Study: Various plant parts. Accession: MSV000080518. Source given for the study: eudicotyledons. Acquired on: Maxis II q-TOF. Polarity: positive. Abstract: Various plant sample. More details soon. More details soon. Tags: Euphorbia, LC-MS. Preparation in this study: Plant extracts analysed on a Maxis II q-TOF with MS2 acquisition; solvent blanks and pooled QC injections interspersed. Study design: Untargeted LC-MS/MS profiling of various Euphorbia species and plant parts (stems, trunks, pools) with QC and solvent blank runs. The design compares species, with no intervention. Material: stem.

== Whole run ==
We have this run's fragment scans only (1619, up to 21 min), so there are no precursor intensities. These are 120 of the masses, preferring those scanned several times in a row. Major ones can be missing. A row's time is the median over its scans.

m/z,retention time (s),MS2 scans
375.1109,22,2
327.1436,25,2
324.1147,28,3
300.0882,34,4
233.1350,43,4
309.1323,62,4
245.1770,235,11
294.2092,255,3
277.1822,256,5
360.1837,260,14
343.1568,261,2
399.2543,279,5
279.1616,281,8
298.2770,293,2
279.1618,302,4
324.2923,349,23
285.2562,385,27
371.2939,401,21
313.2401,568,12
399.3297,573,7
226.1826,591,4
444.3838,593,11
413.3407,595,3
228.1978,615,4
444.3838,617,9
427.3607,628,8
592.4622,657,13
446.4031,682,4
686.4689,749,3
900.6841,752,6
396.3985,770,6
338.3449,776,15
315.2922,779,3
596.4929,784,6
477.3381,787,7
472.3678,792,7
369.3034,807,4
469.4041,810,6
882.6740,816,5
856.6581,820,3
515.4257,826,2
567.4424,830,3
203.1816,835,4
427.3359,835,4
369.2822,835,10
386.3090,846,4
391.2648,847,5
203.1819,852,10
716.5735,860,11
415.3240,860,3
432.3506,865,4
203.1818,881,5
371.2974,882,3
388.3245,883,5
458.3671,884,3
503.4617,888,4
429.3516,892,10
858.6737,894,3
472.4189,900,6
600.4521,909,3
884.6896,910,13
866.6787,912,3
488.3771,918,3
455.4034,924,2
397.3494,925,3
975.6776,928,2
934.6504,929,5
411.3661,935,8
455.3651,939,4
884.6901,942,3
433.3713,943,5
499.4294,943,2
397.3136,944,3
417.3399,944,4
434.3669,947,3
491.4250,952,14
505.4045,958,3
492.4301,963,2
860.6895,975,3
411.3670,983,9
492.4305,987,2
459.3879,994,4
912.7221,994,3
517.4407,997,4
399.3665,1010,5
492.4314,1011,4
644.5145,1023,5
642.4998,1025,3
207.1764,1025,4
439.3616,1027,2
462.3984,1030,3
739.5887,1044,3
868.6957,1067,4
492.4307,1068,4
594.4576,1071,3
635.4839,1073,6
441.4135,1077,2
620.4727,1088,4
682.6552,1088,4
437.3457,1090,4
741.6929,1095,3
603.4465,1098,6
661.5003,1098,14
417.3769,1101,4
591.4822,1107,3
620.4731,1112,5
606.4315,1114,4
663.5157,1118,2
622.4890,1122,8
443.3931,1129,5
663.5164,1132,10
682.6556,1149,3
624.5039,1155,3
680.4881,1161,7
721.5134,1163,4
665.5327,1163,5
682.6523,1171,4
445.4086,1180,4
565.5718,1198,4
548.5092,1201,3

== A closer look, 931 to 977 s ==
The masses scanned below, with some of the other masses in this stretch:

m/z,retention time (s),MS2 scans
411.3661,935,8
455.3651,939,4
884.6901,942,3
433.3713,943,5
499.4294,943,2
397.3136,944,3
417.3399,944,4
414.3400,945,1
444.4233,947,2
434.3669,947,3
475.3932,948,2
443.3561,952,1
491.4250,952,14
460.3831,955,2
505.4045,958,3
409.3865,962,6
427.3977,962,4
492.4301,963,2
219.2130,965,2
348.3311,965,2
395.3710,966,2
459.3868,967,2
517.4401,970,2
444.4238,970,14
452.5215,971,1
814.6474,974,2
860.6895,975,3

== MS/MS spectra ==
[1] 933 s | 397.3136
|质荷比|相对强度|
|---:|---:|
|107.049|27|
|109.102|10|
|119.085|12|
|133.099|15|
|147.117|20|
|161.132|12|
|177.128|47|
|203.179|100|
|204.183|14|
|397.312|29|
Best ion formula, uncertain: C27H41O2+. This spectrum alone may not be enough to confirm it.
Peaks: 397.312 = C27H41O2+ (precursor) | 203.179 = C15H23+ (C12H18O2 lost) | 177.128 = C12H17O+ | 161.132 = C12H17+ | 147.117 = C11H15+ | 133.099 = C10H13+ | 119.085 = C9H11+ | 109.102 = C8H13+ | 107.049 = C7H7O+

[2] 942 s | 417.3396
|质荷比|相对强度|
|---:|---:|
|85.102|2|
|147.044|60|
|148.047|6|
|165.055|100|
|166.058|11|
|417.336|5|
Likely formula C27H44O3 ([M+H]+, ion C27H45O3+). Likely class: Cinnamic acids and derivatives.
Possible structures for C27H44O3 [M+H]+ (probability): Octadecyl cis-p-coumarate, CCCCCCCCCCCCCCCCCCOC(=O)C=Cc1ccc(O)cc1: 0.45 | 3-(4-octadecoxyphenyl)prop-2-enoic acid, CCCCCCCCCCCCCCCCCCOc1ccc(C=CC(=O)O)cc1: 0.16 | something else: 0.39
Peaks: 417.336 = C27H45O3+ (precursor) | 165.055 = C9H9O3+ | 147.044 = C9H7O2+

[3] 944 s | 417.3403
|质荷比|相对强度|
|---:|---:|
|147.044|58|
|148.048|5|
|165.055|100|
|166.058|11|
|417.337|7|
Likely formula C27H44O3 ([M+H]+, ion C27H45O3+). A better scan would help confirm this.
Possible structures for C27H44O3 [M+H]+ (probability): Octadecyl cis-p-coumarate, CCCCCCCCCCCCCCCCCCOC(=O)C=Cc1ccc(O)cc1: 0.37 | 3-(4-octadecoxyphenyl)prop-2-enoic acid, CCCCCCCCCCCCCCCCCCOc1ccc(C=CC(=O)O)cc1: 0.13 | something else: 0.50
Peaks: 417.337 = C27H45O3+ (precursor) | 165.055 = C9H9O3+ | 147.044 = C9H7O2+

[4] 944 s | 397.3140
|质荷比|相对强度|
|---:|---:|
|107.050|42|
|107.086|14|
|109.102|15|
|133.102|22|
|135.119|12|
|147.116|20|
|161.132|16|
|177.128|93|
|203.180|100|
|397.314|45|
Best ion formula, uncertain: C27H41O2+. A better scan would help confirm this.
Peaks: 203.180 = C15H23+ (C12H18O2 lost) | 177.128 = C12H17O+ | 161.132 = C12H17+ | 147.116 = C11H15+ | 133.102 = C10H13+ | 109.102 = C8H13+ | 107.086 = C8H11+ | 107.050 = C7H7O+

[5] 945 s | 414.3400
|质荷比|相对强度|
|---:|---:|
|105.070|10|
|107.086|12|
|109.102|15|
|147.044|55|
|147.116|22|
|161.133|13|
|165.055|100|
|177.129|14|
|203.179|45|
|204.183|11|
Likely formula C27H40O2 ([M+NH4]+, ion C27H44NO2+).
Peaks: 203.179 = C15H23+ | 177.129 = C12H17O+ | 161.133 = C12H17+ | 147.116 = C11H15+ | 147.044 = C9H7O2+ | 109.102 = C8H13+ | 107.086 = C8H11+ | 105.070 = C8H9+

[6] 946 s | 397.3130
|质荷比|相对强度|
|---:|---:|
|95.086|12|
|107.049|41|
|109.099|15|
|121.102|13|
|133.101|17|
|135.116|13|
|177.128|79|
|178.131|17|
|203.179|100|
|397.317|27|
Elutes with scan 5, and the two masses fit one molecule, C27H40O2, as [M+NH4]+ there and [M+H]+ here. That would make the ion C27H41O2+.
Peaks: 203.179 = C15H23+ (C12H18O2 lost) | 177.128 = C12H17O+ | 135.116 = C10H15+ | 133.101 = C10H13+ | 109.099 = C8H13+ | 107.049 = C7H7O+ | 95.086 = C7H11+

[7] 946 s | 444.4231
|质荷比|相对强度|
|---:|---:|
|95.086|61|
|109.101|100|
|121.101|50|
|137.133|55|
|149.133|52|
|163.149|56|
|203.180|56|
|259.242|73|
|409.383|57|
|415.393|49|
Likely formula C30H50O ([M+NH4]+, ion C30H54NO+).
Possible structures (probability): 2,3-Oxidosqualene, CC(C)=CCCC(C)=CCCC(C)=CCCC=C(C)CCC=C(C)CCC1OC1(C)C as [M+NH4]+: 0.18 | C=CC(C)(O)CCC=C(C)CCC=C(C)CCC=C(C)CCC=C(C)CCC=C(C)C as [M+NH4]+: 0.04 | 12-hydroxysqualene, CC(C)=CCCC(C)=CCCC(C)=CCC(O)C=C(C)CCC=C(C)CCC=C(C)C as [M+NH4]+: 0.03 | CC(C)=CCCC(C)(O)C1CCC2(C)C1CCC1C3(C)CCC(N)C(C)(C)C3CCC12C as [M+H]+: 0.03 | something else: 0.72
Peaks: 415.393 = C29H51O+ (CH3N lost) | 409.383 = C30H49+ (H2O + NH3 lost) | 259.242 = C19H31+ (C11H23NO lost) | 203.180 = C15H23+ | 163.149 = C12H19+ | 137.133 = C10H17+ | 109.101 = C8H13+ | 95.086 = C7H11+

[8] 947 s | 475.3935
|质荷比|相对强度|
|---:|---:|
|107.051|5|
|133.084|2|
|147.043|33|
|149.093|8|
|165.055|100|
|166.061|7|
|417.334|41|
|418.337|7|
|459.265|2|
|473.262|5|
Best ion formula, uncertain: C29H51N2O3+. This ion alone may not settle the call.
Peaks: 417.334 = C27H45O3+ (C2H6N2 lost) | 165.055 = C9H9O3+ | 149.093 = C5H13N2O3+ | 147.043 = C9H7O2+

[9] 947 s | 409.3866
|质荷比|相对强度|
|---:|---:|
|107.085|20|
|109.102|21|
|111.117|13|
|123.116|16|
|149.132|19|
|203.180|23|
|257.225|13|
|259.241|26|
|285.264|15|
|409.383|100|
Ion formula C30H49+; adduct and structure open. A better scan would help confirm this.
Peaks: 409.383 = C30H49+ (precursor) | 259.241 = C19H31+ (C11H18 lost) | 257.225 = C19H29+ (C11H20 lost) | 203.180 = C15H23+ | 123.116 = C9H15+ | 111.117 = C8H15+ | 109.102 = C8H13+ | 107.085 = C8H11+

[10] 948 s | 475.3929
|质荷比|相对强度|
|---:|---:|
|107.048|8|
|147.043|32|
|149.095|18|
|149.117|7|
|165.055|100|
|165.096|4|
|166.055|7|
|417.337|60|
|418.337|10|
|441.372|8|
Best ion formula, uncertain: C29H51N2O3+. This ion alone may not settle the call.
Peaks: 417.337 = C27H45O3+ (C2H6N2 lost) | 165.055 = C9H9O3+ | 149.095 = C10H13O+ | 147.043 = C9H7O2+ | 107.048 = C7H7O+

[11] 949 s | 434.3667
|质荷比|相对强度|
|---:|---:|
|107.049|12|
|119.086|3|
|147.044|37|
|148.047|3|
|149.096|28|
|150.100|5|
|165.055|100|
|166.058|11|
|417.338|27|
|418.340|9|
Appears at about the same time as scan 2, and the two masses fit one molecule, C27H44O3, as [M+H]+ there and [M+NH4]+ here. So this ion is probably C27H48NO3+.
Peaks: 417.338 = C27H45O3+ (NH3 lost) | 165.055 = C9H9O3+ | 149.096 = C10H13O+ | 147.044 = C9H7O2+ | 107.049 = C7H7O+

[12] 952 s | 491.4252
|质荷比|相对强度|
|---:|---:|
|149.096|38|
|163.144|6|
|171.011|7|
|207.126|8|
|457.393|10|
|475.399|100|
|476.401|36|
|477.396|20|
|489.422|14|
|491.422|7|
Ranked ion formulas (unconfirmed): C30H55N2O3+ 0.13. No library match.

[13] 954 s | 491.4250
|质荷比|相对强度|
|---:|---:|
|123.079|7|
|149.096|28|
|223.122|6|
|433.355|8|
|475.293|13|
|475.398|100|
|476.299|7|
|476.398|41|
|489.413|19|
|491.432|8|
Ranked ion formulas (unconfirmed): C35H55O+ 0.59. Under C35H55O+: peaks explained: 475.398 C34H51O+, 149.096 C10H13O+, 123.079 C8H11O+. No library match.

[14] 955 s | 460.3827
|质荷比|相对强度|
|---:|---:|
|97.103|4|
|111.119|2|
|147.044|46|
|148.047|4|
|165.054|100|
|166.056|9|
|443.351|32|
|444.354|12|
Ranked ion formulas (unconfirmed): C26H54NO3S+ 0.42. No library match.

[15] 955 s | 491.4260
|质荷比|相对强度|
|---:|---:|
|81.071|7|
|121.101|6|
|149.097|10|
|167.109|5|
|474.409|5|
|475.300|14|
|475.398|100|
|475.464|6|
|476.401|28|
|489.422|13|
Ranked ion formulas (unconfirmed): C35H55O+ 0.52. Under C35H55O+: assigned product ions: 475.398 C34H51O+, 149.097 C10H13O+, 81.071 C6H9+. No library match.

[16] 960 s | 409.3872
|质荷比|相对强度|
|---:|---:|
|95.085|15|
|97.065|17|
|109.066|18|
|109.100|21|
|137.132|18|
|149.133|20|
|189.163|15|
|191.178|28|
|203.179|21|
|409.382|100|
Best ion formula, uncertain: C30H49+. A better scan would help confirm this.
Peaks: 409.382 = C30H49+ (precursor) | 203.179 = C15H23+ | 191.178 = C14H23+ | 189.163 = C14H21+ | 137.132 = C10H17+ | 109.100 = C8H13+ | 95.085 = C7H11+

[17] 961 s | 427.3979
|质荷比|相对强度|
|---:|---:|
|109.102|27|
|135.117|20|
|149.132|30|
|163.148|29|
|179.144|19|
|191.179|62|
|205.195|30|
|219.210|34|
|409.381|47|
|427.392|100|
Best ion formula, uncertain: C30H51O+. A better scan would help confirm this.
Possible structures for C30H50O [M+H]+ (probability): Shionone, CC(C)=CCCC1(C)CCC2(C)C3CCC4(C)C(C)C(=O)CCC4C3(C)CCC2(C)C1: 0.12 | Friedelin, CC1C(=O)CCC2C1(C)CCC1C2(C)CCC2(C)C3CC(C)(C)CCC3(C)CCC12C: 0.09 | CC1CC2C(C)(CCC3(C)C4CC(C)(C)CCC4(C)CCC23C)C2CCC(=O)C(C)C12: 0.04 | lanosterol, CC(C)=CCCC(C)C1CCC2(C)C3=C(CCC12C)C1(C)CCC(O)C(C)(C)C1CC3: 0.03 | something else: 0.72
Peaks: 409.381 = C30H49+ (H2O lost) | 219.210 = C16H27+ | 205.195 = C15H25+ | 191.179 = C14H23+ | 179.144 = C12H19O+ | 163.148 = C12H19+ | 135.117 = C10H15+ | 109.102 = C8H13+

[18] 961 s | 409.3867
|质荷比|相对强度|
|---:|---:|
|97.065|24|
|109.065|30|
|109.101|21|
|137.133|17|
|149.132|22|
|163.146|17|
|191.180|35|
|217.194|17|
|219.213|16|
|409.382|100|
Best ion formula, uncertain: C30H49+. A better scan would help confirm this.
Peaks: 409.382 = C30H49+ (precursor) | 217.194 = C16H25+ (C14H24 lost) | 191.180 = C14H23+ | 163.146 = C12H19+ | 137.133 = C10H17+ | 109.101 = C8H13+

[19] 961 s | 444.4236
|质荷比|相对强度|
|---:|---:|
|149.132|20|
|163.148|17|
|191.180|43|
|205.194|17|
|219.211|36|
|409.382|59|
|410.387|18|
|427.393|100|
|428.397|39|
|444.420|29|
Ion formula C30H54NO+; adduct and structure open. A better scan would help confirm this.
Possible structures for C30H50O [M+NH4]+ (probability): beta-amyrin, CC1(C)CCC2(C)CCC3(C)C(=CCC4C5(C)CCC(O)C(C)(C)C5CCC43C)C2C1: 0.20 | CC(C)C1=C2CCC3(C)C(CCC4C5(C)CCC(O)C(C)(C)C5CCC43C)C2(C)CC1: 0.04 | something else: 0.76
Peaks: 444.420 = C30H54NO+ (precursor) | 427.393 = C30H51O+ (NH3 lost) | 409.382 = C30H49+ (H2O + NH3 lost) | 219.211 = C16H27+ | 205.194 = C15H25+ | 191.180 = C14H23+ | 163.148 = C12H19+

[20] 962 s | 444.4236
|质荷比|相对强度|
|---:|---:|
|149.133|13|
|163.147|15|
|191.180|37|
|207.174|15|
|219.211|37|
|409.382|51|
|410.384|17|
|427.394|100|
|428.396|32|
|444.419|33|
Likely formula C30H50O ([M+NH4]+, ion C30H54NO+).
Possible structures for C30H50O [M+NH4]+ (probability): beta-amyrin, CC1(C)CCC2(C)CCC3(C)C(=CCC4C5(C)CCC(O)C(C)(C)C5CCC43C)C2C1: 0.22 | CC(C)C1=C2CCC3(C)C(CCC4C5(C)CCC(O)C(C)(C)C5CCC43C)C2(C)CC1: 0.04 | something else: 0.74
Peaks: 444.419 = C30H54NO+ (precursor) | 427.394 = C30H51O+ (NH3 lost) | 409.382 = C30H49+ (H2O + NH3 lost) | 219.211 = C16H27+ | 207.174 = C14H23O+ | 191.180 = C14H23+ | 163.147 = C12H19+

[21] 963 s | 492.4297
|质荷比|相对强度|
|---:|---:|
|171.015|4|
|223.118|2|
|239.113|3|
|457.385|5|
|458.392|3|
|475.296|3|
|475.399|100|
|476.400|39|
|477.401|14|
Mass differences fit NH3 to 475.399. Ranked ion formulas (unconfirmed): C27H58NO6+ 0.10. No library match.

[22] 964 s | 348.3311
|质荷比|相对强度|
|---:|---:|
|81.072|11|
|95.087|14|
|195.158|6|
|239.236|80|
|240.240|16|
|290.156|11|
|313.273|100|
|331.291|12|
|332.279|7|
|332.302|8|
Small ions: 95.087 C7H11+. Formula: undetermined. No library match.

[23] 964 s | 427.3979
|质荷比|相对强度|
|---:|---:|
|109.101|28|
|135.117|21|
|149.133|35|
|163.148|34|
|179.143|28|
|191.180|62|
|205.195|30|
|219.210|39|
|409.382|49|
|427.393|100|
Best ion formula, uncertain: C30H51O+. A better scan would help confirm this.
Peaks: 427.393 = C30H51O+ (precursor) | 409.382 = C30H49+ (H2O lost) | 219.210 = C16H27+ | 205.195 = C15H25+ | 191.180 = C14H23+ | 179.143 = C12H19O+ | 163.148 = C12H19+ | 135.117 = C10H15+ | 109.101 = C8H13+

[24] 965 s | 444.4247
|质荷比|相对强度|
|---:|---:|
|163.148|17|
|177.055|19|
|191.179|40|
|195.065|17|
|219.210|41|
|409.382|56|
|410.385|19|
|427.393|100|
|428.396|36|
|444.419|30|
Likely formula C30H50O ([M+NH4]+, ion C30H54NO+).
Possible structures for C30H50O [M+NH4]+ (probability): beta-amyrin, CC1(C)CCC2(C)CCC3(C)C(=CCC4C5(C)CCC(O)C(C)(C)C5CCC43C)C2C1: 0.22 | CC(C)C1=C2CCC3(C)C(CCC4C5(C)CCC(O)C(C)(C)C5CCC43C)C2(C)CC1: 0.04 | something else: 0.74
Peaks: 444.419 = C30H54NO+ (precursor) | 427.393 = C30H51O+ (NH3 lost) | 409.382 = C30H49+ (H2O + NH3 lost) | 219.210 = C16H27+ | 191.179 = C14H23+ | 163.148 = C12H19+

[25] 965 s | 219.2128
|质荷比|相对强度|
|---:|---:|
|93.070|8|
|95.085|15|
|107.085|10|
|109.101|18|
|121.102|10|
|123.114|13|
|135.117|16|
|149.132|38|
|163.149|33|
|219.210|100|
Ion formula C16H27+; adduct and structure open.
Peaks: 219.210 = C16H27+ (precursor) | 163.149 = C12H19+ (C4H8 lost) | 135.117 = C10H15+ (C6H12 lost) | 109.101 = C8H13+ (C8H14 lost) | 107.085 = C8H11+ (C8H16 lost) | 95.085 = C7H11+ (C9H16 lost) | 93.070 = C7H9+ (C9H18 lost)

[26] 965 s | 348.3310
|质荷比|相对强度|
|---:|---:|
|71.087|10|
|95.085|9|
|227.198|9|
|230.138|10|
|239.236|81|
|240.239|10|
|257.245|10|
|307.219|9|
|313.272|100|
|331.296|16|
Small ions: 71.087 C5H11+. Formula: undetermined. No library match.

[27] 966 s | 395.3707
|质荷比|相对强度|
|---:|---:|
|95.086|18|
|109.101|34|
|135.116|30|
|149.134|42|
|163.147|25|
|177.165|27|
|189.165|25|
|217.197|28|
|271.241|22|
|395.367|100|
Ion formula C29H47+; adduct and structure open.
Peaks: 395.367 = C29H47+ (precursor) | 271.241 = C20H31+ (C9H16 lost) | 217.197 = C16H25+ (C13H22 lost) | 189.165 = C14H21+ | 177.165 = C13H21+ | 163.147 = C12H19+ | 135.116 = C10H15+ | 109.101 = C8H13+ | 95.086 = C7H11+

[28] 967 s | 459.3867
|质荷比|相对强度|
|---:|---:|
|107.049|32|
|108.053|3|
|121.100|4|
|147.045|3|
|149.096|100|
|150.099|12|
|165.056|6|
Ranked ion formulas (unconfirmed): C27H55O3S+ 0.26; C30H51O3+ 0.24. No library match.

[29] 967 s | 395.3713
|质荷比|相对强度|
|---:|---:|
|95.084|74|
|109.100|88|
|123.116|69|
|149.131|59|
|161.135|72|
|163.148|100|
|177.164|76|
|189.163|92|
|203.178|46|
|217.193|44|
Ranked ion formulas (unconfirmed): C29H47+ 0.17. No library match.

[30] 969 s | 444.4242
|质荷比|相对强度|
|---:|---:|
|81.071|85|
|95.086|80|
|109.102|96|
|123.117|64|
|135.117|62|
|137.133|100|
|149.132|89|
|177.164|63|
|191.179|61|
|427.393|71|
Ion formula C30H54NO+; adduct and structure open. Likely class: Prenol lipids.
Possible structures (probability): 2,3-Oxidosqualene, CC(C)=CCCC(C)=CCCC(C)=CCCC=C(C)CCC=C(C)CCC1OC1(C)C as [M+NH4]+: 0.26 | CC(C)=CCCC(C)(O)C1CCC2(C)C1CCC1C3(C)CCC(N)C(C)(C)C3CCC12C as [M+H]+: 0.04 | something else: 0.70
Peaks: 427.393 = C30H51O+ (NH3 lost) | 191.179 = C14H23+ | 177.164 = C13H21+ | 137.133 = C10H17+ | 135.117 = C10H15+ | 123.117 = C9H15+ | 109.102 = C8H13+ | 95.086 = C7H11+ | 81.071 = C6H9+

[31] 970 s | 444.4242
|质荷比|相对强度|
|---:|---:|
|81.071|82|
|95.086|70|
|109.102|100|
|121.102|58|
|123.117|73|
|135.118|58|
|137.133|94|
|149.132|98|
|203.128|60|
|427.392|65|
Ion formula C30H54NO+; adduct and structure open. Likely class: Prenol lipids.
Possible structures (probability): 2,3-Oxidosqualene, CC(C)=CCCC(C)=CCCC(C)=CCCC=C(C)CCC=C(C)CCC1OC1(C)C as [M+NH4]+: 0.26 | CC(C)=CCCC(C)(O)C1CCC2(C)C1CCC1C3(C)CCC(N)C(C)(C)C3CCC12C as [M+H]+: 0.04 | something else: 0.70
Peaks: 427.392 = C30H51O+ (NH3 lost) | 137.133 = C10H17+ | 135.118 = C10H15+ | 123.117 = C9H15+ | 109.102 = C8H13+ | 95.086 = C7H11+ | 81.071 = C6H9+

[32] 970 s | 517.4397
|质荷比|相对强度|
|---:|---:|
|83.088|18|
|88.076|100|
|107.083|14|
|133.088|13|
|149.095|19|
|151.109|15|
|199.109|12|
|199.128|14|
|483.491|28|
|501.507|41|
Small ions: 88.076 C4H10NO+. Formula: undetermined. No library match.

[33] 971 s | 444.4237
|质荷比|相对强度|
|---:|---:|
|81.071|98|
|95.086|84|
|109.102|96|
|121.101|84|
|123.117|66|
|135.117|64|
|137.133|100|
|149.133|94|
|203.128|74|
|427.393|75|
Ion formula C30H54NO+; adduct and structure open. Likely class: Prenol lipids.
Peaks: 427.393 = C30H51O+ (NH3 lost) | 137.133 = C10H17+ | 135.117 = C10H15+ | 123.117 = C9H15+ | 109.102 = C8H13+ | 95.086 = C7H11+ | 81.071 = C6H9+

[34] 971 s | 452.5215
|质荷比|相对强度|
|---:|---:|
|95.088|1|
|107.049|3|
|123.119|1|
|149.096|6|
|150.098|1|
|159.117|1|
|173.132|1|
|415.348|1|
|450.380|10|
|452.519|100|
Best ion formula, uncertain: C31H66N+. A better scan would help confirm this.

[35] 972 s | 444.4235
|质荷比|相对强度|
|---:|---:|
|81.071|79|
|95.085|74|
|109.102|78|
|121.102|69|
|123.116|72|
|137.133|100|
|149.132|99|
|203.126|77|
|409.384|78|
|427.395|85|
Ion formula C30H54NO+; adduct and structure open. Likely class: Prenol lipids.
Peaks: 427.395 = C30H51O+ (NH3 lost) | 409.384 = C30H49+ (H2O + NH3 lost) | 137.133 = C10H17+ | 123.116 = C9H15+ | 109.102 = C8H13+ | 95.085 = C7H11+ | 81.071 = C6H9+

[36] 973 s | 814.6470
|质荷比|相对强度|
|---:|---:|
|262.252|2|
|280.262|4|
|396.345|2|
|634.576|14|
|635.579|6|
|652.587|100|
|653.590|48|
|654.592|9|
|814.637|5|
Tentatively the lipid HexCer 40:2;O4 (C46H87NO10, [M+H]+).
Peaks: 814.637 = C46H88NO10+ (precursor) | 652.587 = C40H78NO5+ (C6H10O5 lost) | 634.576 = C40H76NO4+ (C6H12O6 lost)

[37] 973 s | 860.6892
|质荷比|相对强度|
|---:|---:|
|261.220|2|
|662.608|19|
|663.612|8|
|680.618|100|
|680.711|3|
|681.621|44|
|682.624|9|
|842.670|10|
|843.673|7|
Tentatively the lipid HexCer 42:1;O5 (C48H93NO11, [M+H]+).
Peaks: 842.670 = C48H92NO10+ (H2O lost) | 680.618 = C42H82NO5+ (C6H12O6 lost) | 662.608 = C42H80NO4+ (C6H14O7 lost)

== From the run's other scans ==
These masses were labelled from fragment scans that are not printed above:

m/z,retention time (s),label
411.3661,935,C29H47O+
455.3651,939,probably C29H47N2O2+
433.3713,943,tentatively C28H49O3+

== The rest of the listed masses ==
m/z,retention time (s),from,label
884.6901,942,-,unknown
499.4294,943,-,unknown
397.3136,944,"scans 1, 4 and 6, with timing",probably [M+H]+ of the molecule that gives 414.3400 (C27H40O2)
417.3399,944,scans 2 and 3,probably C27H44O3 [M+H]+
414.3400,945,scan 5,probably C27H40O2 [M+NH4]+
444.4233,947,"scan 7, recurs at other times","probably C30H50O [M+NH4]+ (perhaps background, or a peak's tail)"
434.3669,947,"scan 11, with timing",probably [M+NH4]+ of the molecule that gives 417.3399 (C27H44O3)
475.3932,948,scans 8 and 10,tentatively C29H51N2O3+
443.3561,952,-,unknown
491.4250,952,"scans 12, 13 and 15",unknown
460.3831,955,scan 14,unknown
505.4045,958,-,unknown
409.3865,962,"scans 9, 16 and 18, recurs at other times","probably C30H49+ (perhaps background, or a peak's tail)"
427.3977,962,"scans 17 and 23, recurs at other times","tentatively C30H51O+ (perhaps background, or a peak's tail)"
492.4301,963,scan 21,unknown
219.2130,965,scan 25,C16H27+
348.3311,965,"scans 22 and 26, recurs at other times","unknown (perhaps background, or a peak's tail)"
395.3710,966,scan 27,C29H47+
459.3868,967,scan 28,unknown
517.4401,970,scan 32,unknown
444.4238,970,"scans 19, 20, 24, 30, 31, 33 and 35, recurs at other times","probably C30H50O [M+NH4]+ (perhaps background, or a peak's tail)"
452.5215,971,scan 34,tentatively C31H66N+
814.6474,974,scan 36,"tentatively HexCer 40:2;O4, C46H87NO10 [M+H]+"
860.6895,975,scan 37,"tentatively HexCer 42:1;O5, C48H93NO11 [M+H]+"

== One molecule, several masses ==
- At 944 s, 2 masses probably come from one molecule, C27H44O3: 417.3399 [M+H]+ and 434.3669 [M+NH4]+.
- At 945 s, 2 masses probably come from one molecule, C27H40O2: 414.3400 [M+NH4]+ and 397.3136 [M+H]+.